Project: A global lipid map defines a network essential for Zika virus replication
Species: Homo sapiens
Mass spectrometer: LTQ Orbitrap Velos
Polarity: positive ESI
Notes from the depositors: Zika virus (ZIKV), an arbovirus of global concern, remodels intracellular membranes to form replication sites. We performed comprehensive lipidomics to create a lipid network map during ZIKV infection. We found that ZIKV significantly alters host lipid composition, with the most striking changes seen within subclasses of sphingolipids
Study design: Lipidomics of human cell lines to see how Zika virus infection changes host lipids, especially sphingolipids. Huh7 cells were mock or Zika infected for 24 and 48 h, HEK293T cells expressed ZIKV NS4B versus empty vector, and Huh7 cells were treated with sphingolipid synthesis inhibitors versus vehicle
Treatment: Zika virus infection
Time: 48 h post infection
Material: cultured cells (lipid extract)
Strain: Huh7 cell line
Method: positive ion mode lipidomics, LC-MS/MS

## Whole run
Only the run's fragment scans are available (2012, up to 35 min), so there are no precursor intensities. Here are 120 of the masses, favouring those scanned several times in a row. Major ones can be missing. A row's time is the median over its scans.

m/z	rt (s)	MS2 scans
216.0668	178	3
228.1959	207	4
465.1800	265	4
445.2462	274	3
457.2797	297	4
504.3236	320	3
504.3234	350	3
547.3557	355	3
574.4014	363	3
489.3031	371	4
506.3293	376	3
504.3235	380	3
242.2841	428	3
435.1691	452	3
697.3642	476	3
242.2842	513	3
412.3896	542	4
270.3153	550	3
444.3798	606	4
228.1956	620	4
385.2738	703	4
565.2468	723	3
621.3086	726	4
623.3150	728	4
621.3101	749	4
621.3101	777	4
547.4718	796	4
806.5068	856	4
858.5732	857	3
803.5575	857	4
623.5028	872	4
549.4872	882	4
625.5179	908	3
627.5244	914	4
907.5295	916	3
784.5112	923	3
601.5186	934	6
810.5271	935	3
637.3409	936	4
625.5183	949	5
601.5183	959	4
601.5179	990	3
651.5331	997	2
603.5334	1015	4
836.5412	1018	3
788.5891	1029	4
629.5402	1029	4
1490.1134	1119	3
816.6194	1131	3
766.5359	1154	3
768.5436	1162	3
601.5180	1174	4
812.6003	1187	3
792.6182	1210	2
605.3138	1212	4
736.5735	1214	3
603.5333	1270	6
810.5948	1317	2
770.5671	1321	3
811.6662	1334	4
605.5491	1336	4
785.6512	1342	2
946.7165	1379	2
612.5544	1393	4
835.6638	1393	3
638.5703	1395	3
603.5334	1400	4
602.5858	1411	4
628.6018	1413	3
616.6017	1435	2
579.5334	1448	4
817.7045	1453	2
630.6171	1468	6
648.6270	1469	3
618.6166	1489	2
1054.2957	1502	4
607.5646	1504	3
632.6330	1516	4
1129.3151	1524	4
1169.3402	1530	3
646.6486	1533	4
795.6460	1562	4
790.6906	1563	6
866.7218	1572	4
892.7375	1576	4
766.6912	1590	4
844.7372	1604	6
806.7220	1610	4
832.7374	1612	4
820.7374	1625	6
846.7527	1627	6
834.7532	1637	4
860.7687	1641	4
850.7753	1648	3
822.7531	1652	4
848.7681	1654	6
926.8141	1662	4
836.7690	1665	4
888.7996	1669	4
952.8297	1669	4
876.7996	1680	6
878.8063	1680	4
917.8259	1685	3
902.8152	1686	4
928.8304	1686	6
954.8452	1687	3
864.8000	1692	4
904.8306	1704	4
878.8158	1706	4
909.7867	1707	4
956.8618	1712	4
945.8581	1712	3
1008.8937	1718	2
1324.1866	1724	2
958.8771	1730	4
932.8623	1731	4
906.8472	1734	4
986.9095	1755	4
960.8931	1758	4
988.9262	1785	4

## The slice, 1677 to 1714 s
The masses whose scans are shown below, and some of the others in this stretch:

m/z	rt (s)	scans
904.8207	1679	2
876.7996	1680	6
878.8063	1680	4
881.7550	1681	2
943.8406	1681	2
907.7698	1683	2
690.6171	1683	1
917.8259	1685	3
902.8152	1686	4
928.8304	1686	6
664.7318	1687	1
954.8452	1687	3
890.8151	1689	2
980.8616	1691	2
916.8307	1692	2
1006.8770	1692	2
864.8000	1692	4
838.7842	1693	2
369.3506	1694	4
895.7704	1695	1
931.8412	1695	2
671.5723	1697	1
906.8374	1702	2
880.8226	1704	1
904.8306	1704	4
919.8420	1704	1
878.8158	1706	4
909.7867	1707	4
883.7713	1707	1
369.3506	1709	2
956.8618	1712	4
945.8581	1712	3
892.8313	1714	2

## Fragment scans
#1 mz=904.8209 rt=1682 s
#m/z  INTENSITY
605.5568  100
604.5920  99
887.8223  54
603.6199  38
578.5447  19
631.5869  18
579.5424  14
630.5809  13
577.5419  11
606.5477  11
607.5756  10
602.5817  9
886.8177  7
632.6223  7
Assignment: The ion is C57H108NO6+. The selected precursor is its M+2 isotope peak.

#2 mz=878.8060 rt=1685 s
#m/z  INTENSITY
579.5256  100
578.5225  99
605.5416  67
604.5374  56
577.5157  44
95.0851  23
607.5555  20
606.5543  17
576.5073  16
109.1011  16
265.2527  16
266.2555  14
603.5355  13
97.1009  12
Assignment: The ion is C55H106NO6+. The selected precursor is its M+2 isotope peak.

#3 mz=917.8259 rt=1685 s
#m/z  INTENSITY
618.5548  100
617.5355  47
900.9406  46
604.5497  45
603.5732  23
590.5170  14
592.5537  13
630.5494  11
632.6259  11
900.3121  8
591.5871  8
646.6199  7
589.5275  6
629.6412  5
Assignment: Tentative composition C57H109N2O6+. This ion alone may not settle the call.
Assigned peaks:
  m/z 603.5732 C40H75O3+
  m/z 604.5497 C35H74NO6+
  m/z 617.5355 C39H71NO4+•

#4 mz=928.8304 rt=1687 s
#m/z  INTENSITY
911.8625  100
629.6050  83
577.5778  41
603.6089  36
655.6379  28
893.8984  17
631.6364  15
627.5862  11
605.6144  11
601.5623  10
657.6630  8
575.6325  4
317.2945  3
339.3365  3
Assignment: Tentative composition C59H110NO6+.
Assigned peaks:
  m/z 603.6089 C41H79O2+
  m/z 629.6050 C39H81O5+
  m/z 631.6364 C43H83O2+
  m/z 655.6379 C45H83O2+

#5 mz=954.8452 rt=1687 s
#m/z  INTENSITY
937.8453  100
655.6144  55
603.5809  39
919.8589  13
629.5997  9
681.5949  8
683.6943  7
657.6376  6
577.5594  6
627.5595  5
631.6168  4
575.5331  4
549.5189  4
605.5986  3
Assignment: Tentative composition C61H112NO6+. This scan alone may not settle the call.

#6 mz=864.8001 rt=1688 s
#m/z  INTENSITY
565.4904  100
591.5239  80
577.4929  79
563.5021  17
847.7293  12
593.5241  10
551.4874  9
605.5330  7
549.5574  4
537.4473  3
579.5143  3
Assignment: Tentative composition C54H106NO6+. Some main peaks are unassigned, so the spectrum may be mixed.

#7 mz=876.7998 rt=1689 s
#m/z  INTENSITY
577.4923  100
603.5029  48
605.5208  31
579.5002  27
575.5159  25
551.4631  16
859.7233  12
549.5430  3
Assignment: Tentative composition C55H106NO6+. Some main peaks are unassigned, so the spectrum may be mixed.

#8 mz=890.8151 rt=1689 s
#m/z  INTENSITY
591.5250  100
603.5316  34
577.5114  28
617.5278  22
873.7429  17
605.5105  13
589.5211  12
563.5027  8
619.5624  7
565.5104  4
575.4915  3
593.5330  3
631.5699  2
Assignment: Level 3: TG 53:2 | C56H104O6 | [M+NH4]+.
Assigned peaks:
  m/z 563.5027 C36H67O4+
  m/z 589.5211 C38H69O4+
  m/z 603.5316 C39H71O4+

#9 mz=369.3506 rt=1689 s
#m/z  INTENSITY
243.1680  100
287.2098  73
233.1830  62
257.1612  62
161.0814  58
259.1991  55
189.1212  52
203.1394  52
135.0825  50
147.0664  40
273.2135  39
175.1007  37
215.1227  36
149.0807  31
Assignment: The ion is C27H45+. This scan alone may not settle the call. Some main peaks are unassigned, so the spectrum may be mixed.

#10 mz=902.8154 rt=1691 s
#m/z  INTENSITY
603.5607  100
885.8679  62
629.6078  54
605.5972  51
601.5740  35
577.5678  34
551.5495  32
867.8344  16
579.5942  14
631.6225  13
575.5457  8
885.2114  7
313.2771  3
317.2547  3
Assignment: Tentative composition C57H108NO6+.

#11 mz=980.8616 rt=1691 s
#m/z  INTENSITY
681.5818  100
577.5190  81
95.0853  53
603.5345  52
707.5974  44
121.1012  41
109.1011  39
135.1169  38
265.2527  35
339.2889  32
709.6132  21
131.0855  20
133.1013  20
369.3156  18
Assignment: [M+NH4]+ of TG 60:6, C63H110O6 (rule-based lipid annotation).
Assigned peaks:
  m/z 95.0853 C7H11+
  m/z 109.1011 C8H13+
  m/z 121.1012 C9H13+
  m/z 131.0855 C10H11+
  m/z 133.1013 C10H13+
  m/z 135.1169 C10H15+
  m/z 265.2527 C18H33O+
  m/z 339.2889 C21H39O3+
  m/z 369.3156 C26H41O+
  m/z 577.5190 C37H69O4+
  m/z 603.5345 C39H71O4+
  m/z 681.5818 C45H77O4+
  m/z 707.5974 C47H79O4+
  m/z 709.6132 C47H81O4+

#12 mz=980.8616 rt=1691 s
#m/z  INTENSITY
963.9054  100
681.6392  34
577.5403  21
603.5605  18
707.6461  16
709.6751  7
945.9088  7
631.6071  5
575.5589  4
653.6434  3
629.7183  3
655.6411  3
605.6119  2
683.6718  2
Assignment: Tentative composition C63H114NO6+. Some main peaks are unassigned, so the spectrum may be mixed.

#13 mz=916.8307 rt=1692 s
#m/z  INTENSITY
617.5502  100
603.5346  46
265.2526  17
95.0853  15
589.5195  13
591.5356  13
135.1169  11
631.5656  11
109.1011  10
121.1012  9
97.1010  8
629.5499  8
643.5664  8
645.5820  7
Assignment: triacylglycerol; TG 55:3; C58H106O6; [M+NH4]+.
Assigned peaks:
  m/z 95.0853 C7H11+
  m/z 97.1010 C7H13+
  m/z 109.1011 C8H13+
  m/z 121.1012 C9H13+
  m/z 135.1169 C10H15+
  m/z 265.2526 C18H33O+
  m/z 589.5195 C38H69O4+
  m/z 591.5356 C38H71O4+
  m/z 603.5346 C39H71O4+
  m/z 617.5502 C40H73O4+
  m/z 629.5499 C41H73O4+
  m/z 631.5656 C41H75O4+
  m/z 643.5664 C42H75O4+
  m/z 645.5820 C42H77O4+

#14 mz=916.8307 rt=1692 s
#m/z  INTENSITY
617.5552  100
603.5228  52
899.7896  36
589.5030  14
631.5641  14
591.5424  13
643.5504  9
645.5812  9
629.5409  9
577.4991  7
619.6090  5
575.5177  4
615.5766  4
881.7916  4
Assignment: The ion is C58H110NO6+.

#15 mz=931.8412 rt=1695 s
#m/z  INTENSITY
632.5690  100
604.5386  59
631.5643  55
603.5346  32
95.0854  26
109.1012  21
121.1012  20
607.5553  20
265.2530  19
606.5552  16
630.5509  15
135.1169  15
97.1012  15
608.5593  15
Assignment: Tentative composition C58H111N2O6+. This ion alone may not settle the call.
Assigned peaks:
  m/z 95.0854 C7H11+
  m/z 97.1012 C7H13+
  m/z 109.1012 C8H13+
  m/z 121.1012 C9H13+
  m/z 135.1169 C10H15+
  m/z 265.2530 C18H33O+
  m/z 603.5346 C39H71O4+
  m/z 608.5593 C38H74NO4+

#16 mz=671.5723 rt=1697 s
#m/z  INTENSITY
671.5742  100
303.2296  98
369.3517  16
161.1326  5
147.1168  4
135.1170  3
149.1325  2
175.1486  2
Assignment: Lipid CE 18:2 (C45H76O2, [M+Na]+); chains and positions are not fixed.
Assigned peaks:
  m/z 147.1168 C11H15+
  m/z 161.1326 C12H17+
  m/z 303.2296 C18H32NaO2+
  m/z 369.3517 C27H45+
  m/z 671.5742 precursor

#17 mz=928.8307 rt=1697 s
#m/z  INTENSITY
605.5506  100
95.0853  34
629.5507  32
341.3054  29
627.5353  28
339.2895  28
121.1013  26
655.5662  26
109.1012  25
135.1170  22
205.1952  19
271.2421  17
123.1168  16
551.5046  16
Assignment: Level 3: TG 56:4 | C59H106O6 | [M+NH4]+.
Assigned peaks:
  m/z 95.0853 C7H11+
  m/z 109.1012 C8H13+
  m/z 121.1013 C9H13+
  m/z 123.1168 C9H15+
  m/z 135.1170 C10H15+
  m/z 205.1952 C15H25+
  m/z 271.2421 C20H31+
  m/z 339.2895 C21H39O3+
  m/z 341.3054 C21H41O3+
  m/z 551.5046 C35H67O4+
  m/z 605.5506 C39H73O4+
  m/z 627.5353 C41H71O4+
  m/z 629.5507 C41H73O4+
  m/z 655.5662 C43H75O4+

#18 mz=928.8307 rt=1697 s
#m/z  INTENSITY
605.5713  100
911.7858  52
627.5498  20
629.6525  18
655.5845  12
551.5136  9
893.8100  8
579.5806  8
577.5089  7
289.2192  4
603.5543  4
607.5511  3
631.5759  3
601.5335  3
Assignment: The ion is C59H110NO6+.
Assigned peaks:
  m/z 655.5845 C40H79O6+

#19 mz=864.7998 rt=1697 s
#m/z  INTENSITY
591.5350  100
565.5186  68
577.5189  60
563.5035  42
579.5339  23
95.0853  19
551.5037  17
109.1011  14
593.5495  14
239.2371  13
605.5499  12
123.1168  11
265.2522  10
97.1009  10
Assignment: Level 3: TG 51:1 | C54H102O6 | [M+NH4]+.
Assigned peaks:
  m/z 95.0853 C7H11+
  m/z 97.1009 C7H13+
  m/z 109.1011 C8H13+
  m/z 123.1168 C9H15+
  m/z 239.2371 C16H31O+
  m/z 265.2522 C18H33O+
  m/z 551.5037 C35H67O4+
  m/z 563.5035 C36H67O4+
  m/z 565.5186 C36H69O4+
  m/z 577.5189 C37H69O4+
  m/z 579.5339 C37H71O4+
  m/z 591.5350 C38H71O4+
  m/z 593.5495 C38H73O4+
  m/z 605.5499 C39H73O4+

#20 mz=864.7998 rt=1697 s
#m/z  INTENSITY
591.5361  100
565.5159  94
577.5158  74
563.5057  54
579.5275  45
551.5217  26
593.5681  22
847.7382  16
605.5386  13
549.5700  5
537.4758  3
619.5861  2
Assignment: Lipid: TG 51:1 (C54H102O6, [M+NH4]+). Sum composition; the individual chains are not resolved.
Assigned peaks:
  m/z 563.5057 C36H67O4+
  m/z 591.5361 C38H71O4+
  m/z 605.5386 C38H71NO4+•

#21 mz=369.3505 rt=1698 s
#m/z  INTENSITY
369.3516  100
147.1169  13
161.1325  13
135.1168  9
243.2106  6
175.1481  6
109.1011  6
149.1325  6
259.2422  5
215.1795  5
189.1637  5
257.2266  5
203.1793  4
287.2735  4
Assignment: The ion is C27H45+.
Assigned peaks:
  m/z 109.1011 C8H13+
  m/z 135.1168 C10H15+
  m/z 147.1169 C11H15+
  m/z 149.1325 C11H17+
  m/z 161.1325 C12H17+
  m/z 175.1481 C13H19+ loss of C14H26
  m/z 189.1637 C14H21+ loss of C13H24
  m/z 203.1793 C15H23+ loss of C12H22
  m/z 215.1795 C16H23+ loss of C11H22
  m/z 243.2106 C18H27+ loss of C9H18
  m/z 257.2266 C19H29+ loss of C8H16
  m/z 259.2422 C19H31+ loss of C8H14
  m/z 287.2735 C21H35+ loss of C6H10
  m/z 369.3516 precursor

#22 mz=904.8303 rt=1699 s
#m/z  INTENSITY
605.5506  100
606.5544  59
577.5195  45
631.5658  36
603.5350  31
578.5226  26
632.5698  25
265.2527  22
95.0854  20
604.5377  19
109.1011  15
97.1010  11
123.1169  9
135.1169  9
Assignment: [M+NH4]+ of TG 54:2, C57H106O6 (rule-based lipid annotation).
Assigned peaks:
  m/z 95.0854 C7H11+
  m/z 97.1010 C7H13+
  m/z 109.1011 C8H13+
  m/z 123.1169 C9H15+
  m/z 135.1169 C10H15+
  m/z 265.2527 C18H33O+
  m/z 577.5195 C37H69O4+
  m/z 603.5350 C39H71O4+
  m/z 605.5506 C39H73O4+
  m/z 631.5658 C41H75O4+

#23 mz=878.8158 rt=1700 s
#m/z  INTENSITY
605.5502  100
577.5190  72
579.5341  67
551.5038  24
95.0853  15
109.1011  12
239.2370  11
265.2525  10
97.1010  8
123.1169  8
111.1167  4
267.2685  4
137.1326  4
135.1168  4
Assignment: triacylglycerol; TG 52:1; C55H104O6; [M+NH4]+.
Assigned peaks:
  m/z 95.0853 C7H11+
  m/z 97.1010 C7H13+
  m/z 109.1011 C8H13+
  m/z 111.1167 C8H15+
  m/z 123.1169 C9H15+
  m/z 137.1326 C10H17+
  m/z 239.2370 C16H31O+
  m/z 265.2525 C18H33O+
  m/z 267.2685 C18H35O+
  m/z 551.5038 C35H67O4+
  m/z 577.5190 C37H69O4+
  m/z 579.5341 C37H71O4+
  m/z 605.5502 C39H73O4+

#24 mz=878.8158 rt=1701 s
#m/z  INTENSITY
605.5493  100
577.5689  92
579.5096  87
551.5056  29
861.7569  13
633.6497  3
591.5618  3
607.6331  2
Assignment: [M+NH4]+ of TG 52:1, C55H104O6 (rule-based lipid annotation).
Assigned peaks:
  m/z 551.5056 C35H67O4+
  m/z 605.5493 C39H73O4+

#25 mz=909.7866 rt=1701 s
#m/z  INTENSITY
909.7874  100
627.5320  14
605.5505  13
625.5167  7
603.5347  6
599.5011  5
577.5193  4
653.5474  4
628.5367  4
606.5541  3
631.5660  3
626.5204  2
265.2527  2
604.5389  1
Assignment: Elutes with scan 22, and the two masses fit one molecule, C57H106O6, as [M+NH4]+ there and [M+Na]+ here. The ion is then C57H106NaO6+.
Assigned peaks:
  m/z 265.2527 C18H33O+
  m/z 577.5193 C37H69O4+
  m/z 625.5167 C39H70NaO4+
  m/z 653.5474 C41H74NaO4+
  m/z 909.7874 precursor

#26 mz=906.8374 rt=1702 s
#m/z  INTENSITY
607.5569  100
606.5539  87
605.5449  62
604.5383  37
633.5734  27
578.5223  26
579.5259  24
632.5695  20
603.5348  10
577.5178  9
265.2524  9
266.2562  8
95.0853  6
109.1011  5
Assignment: Tentative composition C57H110NO6+. The selected precursor is its M+2 isotope peak.

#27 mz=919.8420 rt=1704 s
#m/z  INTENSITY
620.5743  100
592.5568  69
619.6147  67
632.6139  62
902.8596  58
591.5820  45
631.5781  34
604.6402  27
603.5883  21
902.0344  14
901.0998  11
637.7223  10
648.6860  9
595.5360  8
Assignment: The ion is C57H111N2O6+. This ion alone may not settle the call.
Assigned peaks:
  m/z 591.5820 C38H75N2O2+
  m/z 604.6402 C41H82NO+
  m/z 619.6147 C40H79N2O2+
  m/z 631.5781 C40H75N2O3+

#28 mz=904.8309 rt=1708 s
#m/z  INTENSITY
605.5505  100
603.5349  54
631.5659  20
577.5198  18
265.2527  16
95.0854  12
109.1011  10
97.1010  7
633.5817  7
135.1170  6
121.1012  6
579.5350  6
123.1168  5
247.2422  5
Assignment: triacylglycerol; TG 54:2; C57H106O6; [M+NH4]+.
Assigned peaks:
  m/z 95.0854 C7H11+
  m/z 97.1010 C7H13+
  m/z 109.1011 C8H13+
  m/z 121.1012 C9H13+
  m/z 123.1168 C9H15+
  m/z 135.1170 C10H15+
  m/z 247.2422 C18H31+
  m/z 265.2527 C18H33O+
  m/z 577.5198 C37H69O4+
  m/z 579.5350 C37H71O4+
  m/z 603.5349 C39H71O4+
  m/z 605.5505 C39H73O4+
  m/z 631.5659 C41H75O4+
  m/z 633.5817 C41H77O4+

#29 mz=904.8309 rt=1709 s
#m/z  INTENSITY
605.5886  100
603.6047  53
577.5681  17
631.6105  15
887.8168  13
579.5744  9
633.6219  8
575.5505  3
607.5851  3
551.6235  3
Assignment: C57H110NO6+; most likely C57H106O6 as [M+NH4]+. No structure assigned. Likely class: Glycerolipids. This scan alone may not settle the call.
Assigned peaks:
  m/z 603.6047 C41H79O2+
  m/z 605.5886 C40H77O3+

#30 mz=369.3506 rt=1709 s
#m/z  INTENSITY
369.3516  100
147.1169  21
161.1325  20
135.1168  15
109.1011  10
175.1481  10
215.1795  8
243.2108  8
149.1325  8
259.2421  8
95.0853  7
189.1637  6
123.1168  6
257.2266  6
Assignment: The ion is C27H45+. Likely class: Steroids and steroid derivatives.
Assigned peaks:
  m/z 95.0853 C7H11+
  m/z 109.1011 C8H13+
  m/z 123.1168 C9H15+
  m/z 135.1168 C10H15+
  m/z 147.1169 C11H15+
  m/z 149.1325 C11H17+
  m/z 161.1325 C12H17+
  m/z 175.1481 C13H19+ loss of C14H26
  m/z 189.1637 C14H21+ loss of C13H24
  m/z 215.1795 C16H23+ loss of C11H22
  m/z 243.2108 C18H27+ loss of C9H18
  m/z 257.2266 C19H29+ loss of C8H16
  m/z 259.2421 C19H31+ loss of C8H14
  m/z 369.3516 precursor

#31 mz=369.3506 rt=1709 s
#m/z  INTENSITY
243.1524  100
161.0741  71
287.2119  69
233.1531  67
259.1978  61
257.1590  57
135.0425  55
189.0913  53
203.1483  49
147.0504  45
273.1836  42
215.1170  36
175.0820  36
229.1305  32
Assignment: The ion is C27H45+. This scan alone may not settle the call. Some main peaks are unassigned, so the spectrum may be mixed.

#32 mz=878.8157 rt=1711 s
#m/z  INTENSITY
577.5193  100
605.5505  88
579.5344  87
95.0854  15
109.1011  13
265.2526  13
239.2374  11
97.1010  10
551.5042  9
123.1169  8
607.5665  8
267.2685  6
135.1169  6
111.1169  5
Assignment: Lipid: TG 52:1 (C55H104O6, [M+NH4]+).
Assigned peaks:
  m/z 95.0854 C7H11+
  m/z 97.1010 C7H13+
  m/z 109.1011 C8H13+
  m/z 111.1169 C8H15+
  m/z 123.1169 C9H15+
  m/z 135.1169 C10H15+
  m/z 239.2374 C16H31O+
  m/z 265.2526 C18H33O+
  m/z 267.2685 C18H35O+
  m/z 551.5042 C35H67O4+
  m/z 577.5193 C37H69O4+
  m/z 579.5344 C37H71O4+
  m/z 605.5505 C39H73O4+
  m/z 607.5665 C39H75O4+

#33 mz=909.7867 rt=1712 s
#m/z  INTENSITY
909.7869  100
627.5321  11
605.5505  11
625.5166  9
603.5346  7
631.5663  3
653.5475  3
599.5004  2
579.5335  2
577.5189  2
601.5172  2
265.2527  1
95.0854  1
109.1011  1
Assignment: This mass peaks at the same time as that of scan 22, and the two masses fit one molecule, C57H106O6, as [M+NH4]+ there and [M+Na]+ here. So this ion is probably C57H106NaO6+.
Assigned peaks:
  m/z 95.0854 C7H11+
  m/z 109.1011 C8H13+
  m/z 265.2527 C18H33O+
  m/z 625.5166 C39H70NaO4+
  m/z 653.5475 C41H74NaO4+
  m/z 909.7869 precursor

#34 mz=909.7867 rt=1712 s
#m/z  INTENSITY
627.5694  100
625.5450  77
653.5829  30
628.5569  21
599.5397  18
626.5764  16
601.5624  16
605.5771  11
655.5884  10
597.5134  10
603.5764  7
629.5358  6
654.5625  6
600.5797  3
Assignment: This mass peaks at the same time as that of scan 22, and together they fit one molecule, C57H106O6, as [M+NH4]+ there and [M+Na]+ here. That would make the ion C57H106NaO6+.
Assigned peaks:
  m/z 653.5829 C42H78NaO3+

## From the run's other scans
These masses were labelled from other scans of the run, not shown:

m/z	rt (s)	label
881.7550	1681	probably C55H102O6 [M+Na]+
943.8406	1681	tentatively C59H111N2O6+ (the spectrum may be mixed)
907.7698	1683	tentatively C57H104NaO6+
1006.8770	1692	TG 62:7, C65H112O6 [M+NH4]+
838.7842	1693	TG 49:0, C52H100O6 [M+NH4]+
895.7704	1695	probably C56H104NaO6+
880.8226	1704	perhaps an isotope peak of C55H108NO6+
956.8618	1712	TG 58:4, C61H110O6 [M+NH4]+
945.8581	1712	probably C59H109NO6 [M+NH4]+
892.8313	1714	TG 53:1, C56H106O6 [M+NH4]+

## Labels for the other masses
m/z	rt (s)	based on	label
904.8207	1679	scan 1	perhaps an isotope peak of C57H108NO6+
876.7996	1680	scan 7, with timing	probably [M+NH4]+ of the molecule that gives 881.7550 (C55H102O6)
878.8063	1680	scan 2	perhaps an isotope peak of C55H106NO6+
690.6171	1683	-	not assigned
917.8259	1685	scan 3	tentatively C57H109N2O6+
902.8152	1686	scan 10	tentatively C57H108NO6+
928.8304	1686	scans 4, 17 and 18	TG 56:4, C59H106O6 [M+NH4]+
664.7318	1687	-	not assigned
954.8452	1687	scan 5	tentatively C61H112NO6+
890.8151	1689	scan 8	TG 53:2, C56H104O6 [M+NH4]+
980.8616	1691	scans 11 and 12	TG 60:6, C63H110O6 [M+NH4]+
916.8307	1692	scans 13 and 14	TG 55:3, C58H106O6 [M+NH4]+
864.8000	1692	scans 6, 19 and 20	TG 51:1, C54H102O6 [M+NH4]+
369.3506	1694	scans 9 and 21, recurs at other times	probably C27H45+ (the spectrum may be mixed) (perhaps background, or a peak's tail)
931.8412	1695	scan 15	tentatively C58H111N2O6+
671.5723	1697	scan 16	CE 18:2, C45H76O2 [M+Na]+
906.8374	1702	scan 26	perhaps an isotope peak of C57H110NO6+
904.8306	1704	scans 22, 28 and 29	TG 54:2, C57H106O6 [M+NH4]+
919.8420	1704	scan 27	probably C57H111N2O6+
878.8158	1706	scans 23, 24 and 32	TG 52:1, C55H104O6 [M+NH4]+
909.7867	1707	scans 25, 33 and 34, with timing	probably [M+Na]+ of the molecule that gives 904.8306 (TG 54:2)
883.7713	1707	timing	probably [M+Na]+ of the molecule that gives 878.8158 (TG 52:1)
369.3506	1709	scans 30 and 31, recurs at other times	C27H45+ (perhaps background, or a peak's tail)

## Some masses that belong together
- At 1681 s, 2 masses probably come from one molecule, C55H102O6: 881.7550 [M+Na]+ and 876.7996 [M+NH4]+.
- At 1704 s, 2 masses probably come from one molecule, TG 54:2 (C57H106O6): 904.8306 [M+NH4]+ and 909.7867 [M+Na]+.
- At 1706 s, 2 masses probably come from one molecule, TG 52:1 (C55H104O6): 878.8158 [M+NH4]+ and 883.7713 [M+Na]+.